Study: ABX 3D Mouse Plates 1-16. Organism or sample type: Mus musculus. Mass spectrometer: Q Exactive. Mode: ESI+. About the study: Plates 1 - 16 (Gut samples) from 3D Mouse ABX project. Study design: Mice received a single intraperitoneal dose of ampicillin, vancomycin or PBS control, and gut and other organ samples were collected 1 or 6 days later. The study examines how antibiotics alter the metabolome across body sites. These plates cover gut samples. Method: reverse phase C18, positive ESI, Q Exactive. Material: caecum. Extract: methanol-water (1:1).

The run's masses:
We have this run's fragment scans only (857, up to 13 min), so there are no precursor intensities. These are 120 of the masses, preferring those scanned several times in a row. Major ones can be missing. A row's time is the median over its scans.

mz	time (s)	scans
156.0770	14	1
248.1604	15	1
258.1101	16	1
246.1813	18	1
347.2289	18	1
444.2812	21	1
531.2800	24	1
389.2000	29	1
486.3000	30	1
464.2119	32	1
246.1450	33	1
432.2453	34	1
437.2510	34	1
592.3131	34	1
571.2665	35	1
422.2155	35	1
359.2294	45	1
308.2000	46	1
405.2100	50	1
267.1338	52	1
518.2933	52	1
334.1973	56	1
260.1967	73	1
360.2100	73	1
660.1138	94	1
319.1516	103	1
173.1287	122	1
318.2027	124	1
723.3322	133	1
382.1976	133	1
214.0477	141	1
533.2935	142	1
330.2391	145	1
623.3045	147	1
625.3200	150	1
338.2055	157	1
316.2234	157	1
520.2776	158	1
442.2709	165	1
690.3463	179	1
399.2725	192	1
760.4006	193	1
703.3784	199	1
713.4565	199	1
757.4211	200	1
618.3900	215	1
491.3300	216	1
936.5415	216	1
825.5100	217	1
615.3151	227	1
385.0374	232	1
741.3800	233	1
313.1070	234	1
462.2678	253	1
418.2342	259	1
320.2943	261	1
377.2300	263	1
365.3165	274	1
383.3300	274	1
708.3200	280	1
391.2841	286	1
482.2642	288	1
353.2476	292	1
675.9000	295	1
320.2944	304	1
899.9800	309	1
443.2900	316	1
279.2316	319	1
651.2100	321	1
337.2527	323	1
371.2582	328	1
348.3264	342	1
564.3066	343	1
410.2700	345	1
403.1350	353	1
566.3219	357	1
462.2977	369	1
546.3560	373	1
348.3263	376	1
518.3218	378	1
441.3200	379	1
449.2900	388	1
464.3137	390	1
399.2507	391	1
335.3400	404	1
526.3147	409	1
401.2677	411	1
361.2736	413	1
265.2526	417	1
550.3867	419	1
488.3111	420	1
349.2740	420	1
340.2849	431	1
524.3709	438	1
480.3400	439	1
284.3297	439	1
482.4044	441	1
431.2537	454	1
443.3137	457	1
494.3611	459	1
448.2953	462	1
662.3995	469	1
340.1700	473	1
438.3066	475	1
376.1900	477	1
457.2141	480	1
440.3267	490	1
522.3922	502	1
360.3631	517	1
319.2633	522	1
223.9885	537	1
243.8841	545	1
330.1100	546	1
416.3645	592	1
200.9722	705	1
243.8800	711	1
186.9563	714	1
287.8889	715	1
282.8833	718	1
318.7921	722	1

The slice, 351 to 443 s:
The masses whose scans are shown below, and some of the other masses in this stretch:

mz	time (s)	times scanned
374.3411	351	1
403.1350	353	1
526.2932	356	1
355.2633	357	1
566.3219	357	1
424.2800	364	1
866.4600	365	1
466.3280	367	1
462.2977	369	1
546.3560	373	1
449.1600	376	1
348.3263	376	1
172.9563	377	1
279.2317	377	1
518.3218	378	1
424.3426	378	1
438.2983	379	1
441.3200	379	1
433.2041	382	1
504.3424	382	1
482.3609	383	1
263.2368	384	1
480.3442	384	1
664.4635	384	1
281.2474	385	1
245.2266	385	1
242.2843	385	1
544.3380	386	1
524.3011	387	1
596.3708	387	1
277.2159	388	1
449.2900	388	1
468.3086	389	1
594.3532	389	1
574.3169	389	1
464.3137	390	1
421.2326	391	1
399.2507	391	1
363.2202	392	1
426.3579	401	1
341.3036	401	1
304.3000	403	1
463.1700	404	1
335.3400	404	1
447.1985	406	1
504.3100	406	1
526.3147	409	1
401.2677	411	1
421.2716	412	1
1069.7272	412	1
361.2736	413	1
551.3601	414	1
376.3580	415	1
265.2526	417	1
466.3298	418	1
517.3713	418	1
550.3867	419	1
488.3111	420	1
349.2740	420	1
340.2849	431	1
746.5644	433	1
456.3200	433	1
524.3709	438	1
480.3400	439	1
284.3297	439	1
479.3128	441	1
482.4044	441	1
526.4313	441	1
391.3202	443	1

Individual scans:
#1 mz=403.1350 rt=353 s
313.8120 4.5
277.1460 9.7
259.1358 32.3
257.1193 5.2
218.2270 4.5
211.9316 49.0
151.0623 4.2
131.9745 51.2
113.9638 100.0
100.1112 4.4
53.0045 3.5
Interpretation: Reads as iron adduct ion (FeC16H31N2O4S+).

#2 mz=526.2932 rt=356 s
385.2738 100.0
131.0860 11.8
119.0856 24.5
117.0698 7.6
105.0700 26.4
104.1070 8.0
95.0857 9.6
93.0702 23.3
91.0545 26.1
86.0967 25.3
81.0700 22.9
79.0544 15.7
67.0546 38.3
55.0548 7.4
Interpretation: Level 3: LPE 22:6 | C27H44NO7P | [M+H]+.
Peak assignments: 385.2738 C25H37O3+; 131.0860 C10H11+; 119.0856 C9H11+; 117.0698 C9H9+; 105.0700 C8H9+; 95.0857 C7H11+; 93.0702 C7H9+; 91.0545 C7H7+; 81.0700 C6H9+; 79.0544 C6H7+; 67.0546 C5H7+; 55.0548 C4H7+

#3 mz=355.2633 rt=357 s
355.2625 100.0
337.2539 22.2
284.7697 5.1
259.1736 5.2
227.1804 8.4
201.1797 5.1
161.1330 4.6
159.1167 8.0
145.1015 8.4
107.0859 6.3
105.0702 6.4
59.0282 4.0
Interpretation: The ion is C24H35O2+.
Peak assignments: 355.2625 C24H35O2+ (precursor); 337.2539 C24H33O+; 227.1804 C17H23+; 161.1330 C12H17+; 159.1167 C12H15+; 145.1015 C11H13+; 107.0859 C8H11+; 105.0702 C8H9+

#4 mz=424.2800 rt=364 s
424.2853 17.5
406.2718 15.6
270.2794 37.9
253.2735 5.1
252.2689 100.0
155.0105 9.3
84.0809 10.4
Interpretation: Level 3: related to LPE O-16:1, with -CH2 (-14.0157 Da). That gives C20H42NO6P ([M+H]+). Reads as one CH2 fewer (demethylated form or lower homolog).
Peak assignments: 424.2853 C20H43NO6P+ (precursor); 406.2718 C20H41NO5P+; 270.2794 C17H36NO+; 252.2689 C17H34N+; 155.0105 C3H8O5P+; 84.0809 C5H10N+

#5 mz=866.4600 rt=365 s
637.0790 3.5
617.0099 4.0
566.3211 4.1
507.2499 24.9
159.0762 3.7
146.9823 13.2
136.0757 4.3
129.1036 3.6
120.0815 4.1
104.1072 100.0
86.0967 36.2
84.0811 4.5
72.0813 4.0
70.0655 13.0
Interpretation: Low-mass fragments fit 104.1072 C5H14NO+, 86.0967 C5H12N+, 70.0655 C4H8N+. Formula: undetermined. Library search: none.

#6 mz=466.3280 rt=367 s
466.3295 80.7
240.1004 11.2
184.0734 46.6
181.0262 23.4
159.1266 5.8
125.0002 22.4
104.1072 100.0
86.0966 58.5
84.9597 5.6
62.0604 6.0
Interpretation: Ion C23H49NO6P+, likely [M+H]+ of C23H48NO6P; structure open. Class: Glycerophospholipids.
Peak assignments: 466.3295 C23H49NO6P+ (precursor); 240.1004 C8H19NO5P+; 184.0734 C5H15NO4P+; 181.0262 C5H10O5P+; 125.0002 C2H6O4P+; 104.1072 C5H14NO+; 86.0966 C5H12N+; 62.0604 C2H8NO+

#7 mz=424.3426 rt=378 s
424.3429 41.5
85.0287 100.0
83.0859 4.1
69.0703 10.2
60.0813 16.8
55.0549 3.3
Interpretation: The ion is C25H46NO4+. Class: Fatty Acyls.
Peak assignments: 424.3429 C25H46NO4+ (precursor); 85.0287 C4H5O2+; 83.0859 C6H11+; 69.0703 C5H9+; 60.0813 C3H10N+

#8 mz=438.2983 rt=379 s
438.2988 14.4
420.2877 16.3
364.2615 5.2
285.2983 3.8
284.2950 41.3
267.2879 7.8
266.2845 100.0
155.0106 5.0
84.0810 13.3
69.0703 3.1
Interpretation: Lipid LPE O-16:1 (C21H44NO6P, [M+H]+), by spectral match.
Peak assignments: 438.2988 C21H45NO6P+ (precursor); 420.2877 C21H43NO5P+; 364.2615 C18H39NO4P+; 284.2950 C18H38NO+; 266.2845 C18H36N+; 155.0106 C3H8O5P+; 84.0810 C5H10N+

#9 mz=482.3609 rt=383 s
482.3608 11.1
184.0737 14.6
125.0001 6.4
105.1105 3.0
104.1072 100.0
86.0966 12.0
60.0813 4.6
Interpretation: Lipid LPC O-16:0 (C24H52NO6P, [M+H]+), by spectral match.
Peak assignments: 482.3608 C24H53NO6P+ (precursor); 184.0737 C5H15NO4P+; 125.0001 C2H6O4P+; 104.1072 C5H14NO+; 86.0966 C5H12N+; 60.0813 C3H10N+

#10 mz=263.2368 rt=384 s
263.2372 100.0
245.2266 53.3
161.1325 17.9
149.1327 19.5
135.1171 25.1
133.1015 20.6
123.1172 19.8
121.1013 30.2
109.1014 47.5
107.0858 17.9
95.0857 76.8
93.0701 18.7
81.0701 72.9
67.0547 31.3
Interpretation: The ion is C18H31O+.
Peak assignments: 263.2372 C18H31O+ (precursor); 245.2266 C18H29+; 161.1325 C12H17+; 149.1327 C11H17+; 135.1171 C10H15+; 133.1015 C10H13+; 123.1172 C9H15+; 121.1013 C9H13+; 109.1014 C8H13+; 107.0858 C8H11+; 95.0857 C7H11+; 93.0701 C7H9+; 81.0701 C6H9+; 67.0547 C5H7+

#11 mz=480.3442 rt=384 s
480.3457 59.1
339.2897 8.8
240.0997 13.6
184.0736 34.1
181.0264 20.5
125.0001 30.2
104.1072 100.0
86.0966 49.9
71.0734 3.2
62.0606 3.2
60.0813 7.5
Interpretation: The ion is C24H51NO6P+.
Peak assignments: 480.3457 C24H51NO6P+ (precursor); 339.2897 C21H39O3+; 240.0997 C8H19NO5P+; 184.0736 C5H15NO4P+; 181.0264 C5H10O5P+; 125.0001 C2H6O4P+; 104.1072 C5H14NO+; 86.0966 C5H12N+; 60.0813 C3H10N+

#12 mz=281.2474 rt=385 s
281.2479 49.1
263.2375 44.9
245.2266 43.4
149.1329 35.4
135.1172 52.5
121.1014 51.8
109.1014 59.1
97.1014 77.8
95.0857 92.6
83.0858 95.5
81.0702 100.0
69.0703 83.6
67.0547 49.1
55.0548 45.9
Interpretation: The ion is C18H33O2+.
Peak assignments: 281.2479 C18H33O2+ (precursor); 263.2375 C18H31O+; 245.2266 C18H29+; 149.1329 C11H17+; 135.1172 C10H15+; 121.1014 C9H13+; 109.1014 C8H13+; 97.1014 C7H13+; 95.0857 C7H11+; 83.0858 C6H11+; 81.0702 C6H9+; 69.0703 C5H9+; 67.0547 C5H7+; 55.0548 C4H7+

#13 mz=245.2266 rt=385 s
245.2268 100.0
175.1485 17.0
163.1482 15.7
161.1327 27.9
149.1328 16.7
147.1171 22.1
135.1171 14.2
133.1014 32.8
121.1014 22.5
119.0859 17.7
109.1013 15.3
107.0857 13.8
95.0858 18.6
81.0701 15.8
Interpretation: The ion is C18H29+.
Peak assignments: 245.2268 C18H29+ (precursor); 175.1485 C13H19+; 163.1482 C12H19+; 161.1327 C12H17+; 149.1328 C11H17+; 147.1171 C11H15+; 135.1171 C10H15+; 133.1014 C10H13+; 121.1014 C9H13+; 119.0859 C9H11+; 109.1013 C8H13+; 107.0857 C8H11+; 95.0858 C7H11+; 81.0701 C6H9+

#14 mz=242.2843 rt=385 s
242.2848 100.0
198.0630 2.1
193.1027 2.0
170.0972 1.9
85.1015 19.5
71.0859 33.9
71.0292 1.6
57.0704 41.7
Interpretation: The ion is C16H36N+.
Peak assignments: 242.2848 C16H36N+ (precursor); 85.1015 C6H13+; 71.0859 C5H11+; 57.0704 C4H9+

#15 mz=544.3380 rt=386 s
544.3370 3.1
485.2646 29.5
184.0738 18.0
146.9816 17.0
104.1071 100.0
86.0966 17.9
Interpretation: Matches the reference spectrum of LPC 18:1: C26H52NO7P, ion [M+Na]+.
Peak assignments: 544.3370 C26H52NNaO7P+ (precursor); 485.2646 C23H43NaO7P+; 146.9816 C2H5NaO4P+; 104.1071 C5H14NO+; 86.0966 C5H12N+

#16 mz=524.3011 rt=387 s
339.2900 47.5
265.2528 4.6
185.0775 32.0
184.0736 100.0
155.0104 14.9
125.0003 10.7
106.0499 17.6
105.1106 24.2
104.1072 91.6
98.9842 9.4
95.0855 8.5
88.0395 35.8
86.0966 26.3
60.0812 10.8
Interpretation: [M+H]+ of LPS 18:1, C24H46NO9P.
Peak assignments: 339.2900 C21H39O3+; 265.2528 C18H33O+; 184.0736 C5H15NO4P+; 155.0104 C3H8O5P+; 125.0003 C2H6O4P+; 106.0499 C3H8NO3+; 104.1072 C5H14NO+; 98.9842 H4O4P+; 95.0855 C7H11+; 88.0395 C3H6NO2+; 86.0966 C5H12N+; 60.0812 C3H10N+

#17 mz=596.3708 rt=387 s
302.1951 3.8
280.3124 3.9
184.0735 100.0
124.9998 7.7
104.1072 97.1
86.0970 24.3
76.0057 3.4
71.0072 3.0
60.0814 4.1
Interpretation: [M+H]+ of LPC 24:6, C32H54NO7P (rule-based lipid annotation).
Peak assignments: 184.0735 C5H15NO4P+; 124.9998 C2H6O4P+; 104.1072 C5H14NO+; 86.0970 C5H12N+; 60.0814 C3H10N+

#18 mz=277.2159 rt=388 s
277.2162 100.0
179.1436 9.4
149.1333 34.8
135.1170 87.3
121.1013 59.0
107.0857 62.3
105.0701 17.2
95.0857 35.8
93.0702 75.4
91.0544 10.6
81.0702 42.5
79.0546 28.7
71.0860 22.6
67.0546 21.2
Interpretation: The ion is C18H29O2+. Class: Fatty Acyls.
Peak assignments: 277.2162 C18H29O2+ (precursor); 179.1436 C12H19O+; 149.1333 C11H17+; 135.1170 C10H15+; 121.1013 C9H13+; 107.0857 C8H11+; 105.0701 C8H9+; 95.0857 C7H11+; 93.0702 C7H9+; 91.0544 C7H7+; 81.0702 C6H9+; 79.0546 C6H7+; 71.0860 C5H11+; 67.0546 C5H7+

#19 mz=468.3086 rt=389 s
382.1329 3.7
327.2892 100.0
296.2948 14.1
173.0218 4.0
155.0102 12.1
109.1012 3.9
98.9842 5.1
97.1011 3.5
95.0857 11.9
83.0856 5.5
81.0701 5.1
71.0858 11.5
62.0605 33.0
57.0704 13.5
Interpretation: Level 3: LPE 17:0 | C22H46NO7P | [M+H]+.
Peak assignments: 327.2892 C20H39O3+; 296.2948 C19H38NO+; 155.0102 C3H8O5P+; 98.9842 H4O4P+; 95.0857 C7H11+; 83.0856 C6H11+; 81.0701 C6H9+; 71.0858 C5H11+; 62.0605 C2H8NO+; 57.0704 C4H9+

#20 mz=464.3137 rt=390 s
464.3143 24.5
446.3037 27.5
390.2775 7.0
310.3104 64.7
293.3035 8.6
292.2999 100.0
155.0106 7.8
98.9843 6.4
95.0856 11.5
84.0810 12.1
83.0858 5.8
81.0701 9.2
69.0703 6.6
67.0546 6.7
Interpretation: Ion C23H47NO6P+, likely [M+H]+ of C23H46NO6P; structure open.
Peak assignments: 464.3143 C23H47NO6P+ (precursor); 446.3037 C23H45NO5P+; 390.2775 C20H41NO4P+; 310.3104 C20H40NO+; 292.2999 C20H38N+; 155.0106 C3H8O5P+; 98.9843 H4O4P+; 95.0856 C7H11+; 84.0810 C5H10N+; 83.0858 C6H11+; 81.0701 C6H9+; 69.0703 C5H9+; 67.0546 C5H7+
Candidates for C23H46NO6P [M+H]+, with the chance of each: CCCCCC=CCC=CCCCCCCCCNCCOP(=O)(O)OCC(O)CO (in silico): 0.13; something else: 0.87

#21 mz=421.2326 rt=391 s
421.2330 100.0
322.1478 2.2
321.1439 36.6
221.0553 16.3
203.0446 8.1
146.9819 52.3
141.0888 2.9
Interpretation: Ion C18H39NaO7P+, likely [M+Na]+ of C18H39O7P; structure open. Class: Organic phosphoric acids and derivatives.
Peak assignments: 421.2330 C18H39NaO7P+ (precursor); 321.1439 C12H27NaO6P+; 221.0553 C6H15NaO5P+; 203.0446 C6H13NaO4P+; 146.9819 C2H5NaO4P+; 141.0888 C6H14NaO2+
Candidates for C18H39O7P [M+Na]+, with the chance of each: Tri(butoxyethyl)phosphate, CCCCOCCOP(=O)(OCCOCCCC)OCCOCCCC: 0.17; something else: 0.83

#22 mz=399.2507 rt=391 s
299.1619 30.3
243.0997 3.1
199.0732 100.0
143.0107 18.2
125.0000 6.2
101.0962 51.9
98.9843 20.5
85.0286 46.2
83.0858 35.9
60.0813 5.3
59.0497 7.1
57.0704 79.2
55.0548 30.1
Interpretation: Elutes with scan 21, and together they fit one molecule, C18H39O7P, as [M+Na]+ there and [M+H]+ here. Best structure, with high confidence: Tri(butoxyethyl)phosphate, CCCCOCCOP(=O)(OCCOCCCC)OCCOCCCC (C18H39O7P, [M+H]+).
Peak assignments: 299.1619 C12H28O6P+ (*OP(=O)(OCCOCCCC)OCCOCCCC); 199.0732 C6H16O5P+; 143.0107 C2H8O5P+; 125.0000 C2H6O4P+; 101.0962 C6H13O+ (*CCOCCCC); 98.9843 H4O4P+; 85.0286 C4H5O2+; 83.0858 C6H11+; 59.0497 C3H7O+; 57.0704 C4H9+ (*CCCC); 55.0548 C4H7+
Candidates for C18H39O7P [M+H]+, with the chance of each: Tri(butoxyethyl)phosphate, CCCCOCCOP(=O)(OCCOCCCC)OCCOCCCC: 0.96; something else: 0.04

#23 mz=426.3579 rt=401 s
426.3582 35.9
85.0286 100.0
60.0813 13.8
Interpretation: The ion is C25H48NO4+.
Peak assignments: 426.3582 C25H48NO4+ (precursor); 85.0286 C4H5O2+; 60.0813 C3H10N+

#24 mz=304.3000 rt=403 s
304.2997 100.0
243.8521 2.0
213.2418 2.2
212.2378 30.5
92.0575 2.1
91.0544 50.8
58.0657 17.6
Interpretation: [M]+ of C21H38N: Benzododecinium, CCCCCCCCCCCC[N+](C)(C)Cc1ccccc1, or an isomer much like it.
Peak assignments: 304.2997 C21H38N+ (precursor); 212.2378 C14H30N+; 91.0544 C7H7+; 58.0657 C3H8N+

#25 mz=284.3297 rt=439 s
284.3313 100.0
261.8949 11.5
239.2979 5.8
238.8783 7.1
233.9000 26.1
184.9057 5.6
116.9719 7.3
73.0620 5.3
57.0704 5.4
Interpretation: Best ion formula, uncertain: C19H42N+. This scan alone may not settle the call.

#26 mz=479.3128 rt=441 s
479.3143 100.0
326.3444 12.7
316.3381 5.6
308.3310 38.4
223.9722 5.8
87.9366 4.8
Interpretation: The ion is C29H44NaO4+. This scan alone may not settle the call.

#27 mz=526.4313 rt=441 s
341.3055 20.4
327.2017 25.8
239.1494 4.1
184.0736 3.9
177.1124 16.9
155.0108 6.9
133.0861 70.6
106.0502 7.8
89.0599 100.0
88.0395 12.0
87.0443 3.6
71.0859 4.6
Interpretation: Ion C27H60NO8+, likely [M+NH4]+ of C27H56O8; structure open.
Peak assignments: 327.2017 C14H31O8+; 239.1494 C10H23O6+; 71.0859 C5H11+
Candidates for C27H56O8 [M+NH4]+, with the chance of each: CCCCCCCCCCCCCOCCOCCOCCOCCOCCOCCOCCO: 0.22; CCCCCCCCCCCC(C)OCCOCCOCCOCCOCCOCCOCCO (in silico): 0.06; CC(C)CCCCCCCCCCOCCOCCOCCOCCOCCOCCOCCO: 0.04; something else: 0.68

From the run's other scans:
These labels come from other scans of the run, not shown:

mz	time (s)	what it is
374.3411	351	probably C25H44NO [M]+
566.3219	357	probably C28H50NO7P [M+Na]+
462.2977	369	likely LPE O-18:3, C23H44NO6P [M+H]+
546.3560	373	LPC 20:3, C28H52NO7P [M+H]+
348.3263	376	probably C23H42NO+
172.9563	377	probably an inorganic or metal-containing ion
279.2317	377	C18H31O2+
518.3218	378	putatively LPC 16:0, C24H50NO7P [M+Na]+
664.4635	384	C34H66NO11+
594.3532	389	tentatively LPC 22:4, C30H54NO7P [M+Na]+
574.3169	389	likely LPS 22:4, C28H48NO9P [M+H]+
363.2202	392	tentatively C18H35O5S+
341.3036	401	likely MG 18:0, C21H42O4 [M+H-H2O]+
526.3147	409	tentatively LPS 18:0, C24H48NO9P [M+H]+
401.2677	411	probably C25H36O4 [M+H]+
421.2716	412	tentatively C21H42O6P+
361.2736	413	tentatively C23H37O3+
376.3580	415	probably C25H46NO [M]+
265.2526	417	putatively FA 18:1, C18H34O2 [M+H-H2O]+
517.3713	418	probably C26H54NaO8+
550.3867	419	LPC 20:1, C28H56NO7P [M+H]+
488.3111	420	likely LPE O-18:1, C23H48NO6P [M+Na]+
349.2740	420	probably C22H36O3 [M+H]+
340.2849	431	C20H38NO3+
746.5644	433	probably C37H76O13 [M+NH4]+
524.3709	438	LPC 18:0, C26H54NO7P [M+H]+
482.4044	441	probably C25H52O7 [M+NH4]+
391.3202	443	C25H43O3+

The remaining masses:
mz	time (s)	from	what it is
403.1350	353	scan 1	probably an iron adduct ion
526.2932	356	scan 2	LPE 22:6, C27H44NO7P [M+H]+
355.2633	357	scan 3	C24H35O2+
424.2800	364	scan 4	probably C20H42NO6P [M+H]+
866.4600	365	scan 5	unlabelled
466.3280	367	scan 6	probably C23H48NO6P [M+H]+
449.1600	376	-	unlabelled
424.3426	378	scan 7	C25H46NO4+
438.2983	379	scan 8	putatively LPE O-16:1, C21H44NO6P [M+H]+
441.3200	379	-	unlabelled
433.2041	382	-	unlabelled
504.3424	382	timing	probably [M+Na]+ of the molecule that gives 482.3609 (putatively LPC O-16:0)
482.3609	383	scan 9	putatively LPC O-16:0, C24H52NO6P [M+H]+
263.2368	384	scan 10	C18H31O+
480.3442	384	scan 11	C24H51NO6P+
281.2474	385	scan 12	C18H33O2+
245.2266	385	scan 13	C18H29+
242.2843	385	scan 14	C16H36N+
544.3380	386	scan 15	putatively LPC 18:1, C26H52NO7P [M+Na]+
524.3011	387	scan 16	LPS 18:1, C24H46NO9P [M+H]+
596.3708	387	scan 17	LPC 24:6, C32H54NO7P [M+H]+
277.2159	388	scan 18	C18H29O2+
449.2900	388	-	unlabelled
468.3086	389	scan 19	LPE 17:0, C22H46NO7P [M+H]+
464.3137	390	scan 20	probably C23H46NO6P [M+H]+
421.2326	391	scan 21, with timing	probably [M+Na]+ of the molecule that gives 399.2507 (Tri(butoxyethyl)phosphate), usually a lab contaminant
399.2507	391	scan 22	Tri(butoxyethyl)phosphate, C18H39O7P [M+H]+, usually a lab contaminant
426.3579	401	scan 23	C25H48NO4+
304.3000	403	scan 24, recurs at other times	Benzododecinium or an isomer, C21H38N [M]+, usually a lab contaminant (perhaps background, or a peak's tail)
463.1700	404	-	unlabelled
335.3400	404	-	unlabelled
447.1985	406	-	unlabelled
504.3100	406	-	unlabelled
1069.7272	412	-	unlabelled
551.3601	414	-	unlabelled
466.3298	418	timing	probably [M+H]+ of the molecule that gives 488.3111 (likely LPE O-18:1)
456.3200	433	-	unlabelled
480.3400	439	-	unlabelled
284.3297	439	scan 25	tentatively C19H42N+
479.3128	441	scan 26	probably C29H44NaO4+
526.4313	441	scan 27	probably C27H56O8 [M+NH4]+

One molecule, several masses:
- At 383 s, 2 masses probably come from one molecule, putatively LPC O-16:0 (C24H52NO6P): 482.3609 [M+H]+ and 504.3424 [M+Na]+.
- At 391 s, 2 masses probably come from one molecule, Tri(butoxyethyl)phosphate (C18H39O7P), usually a lab contaminant: 399.2507 [M+H]+ and 421.2326 [M+Na]+.
- At 420 s, 2 masses probably come from one molecule, likely LPE O-18:1 (C23H48NO6P): 488.3111 [M+Na]+ and 466.3298 [M+H]+.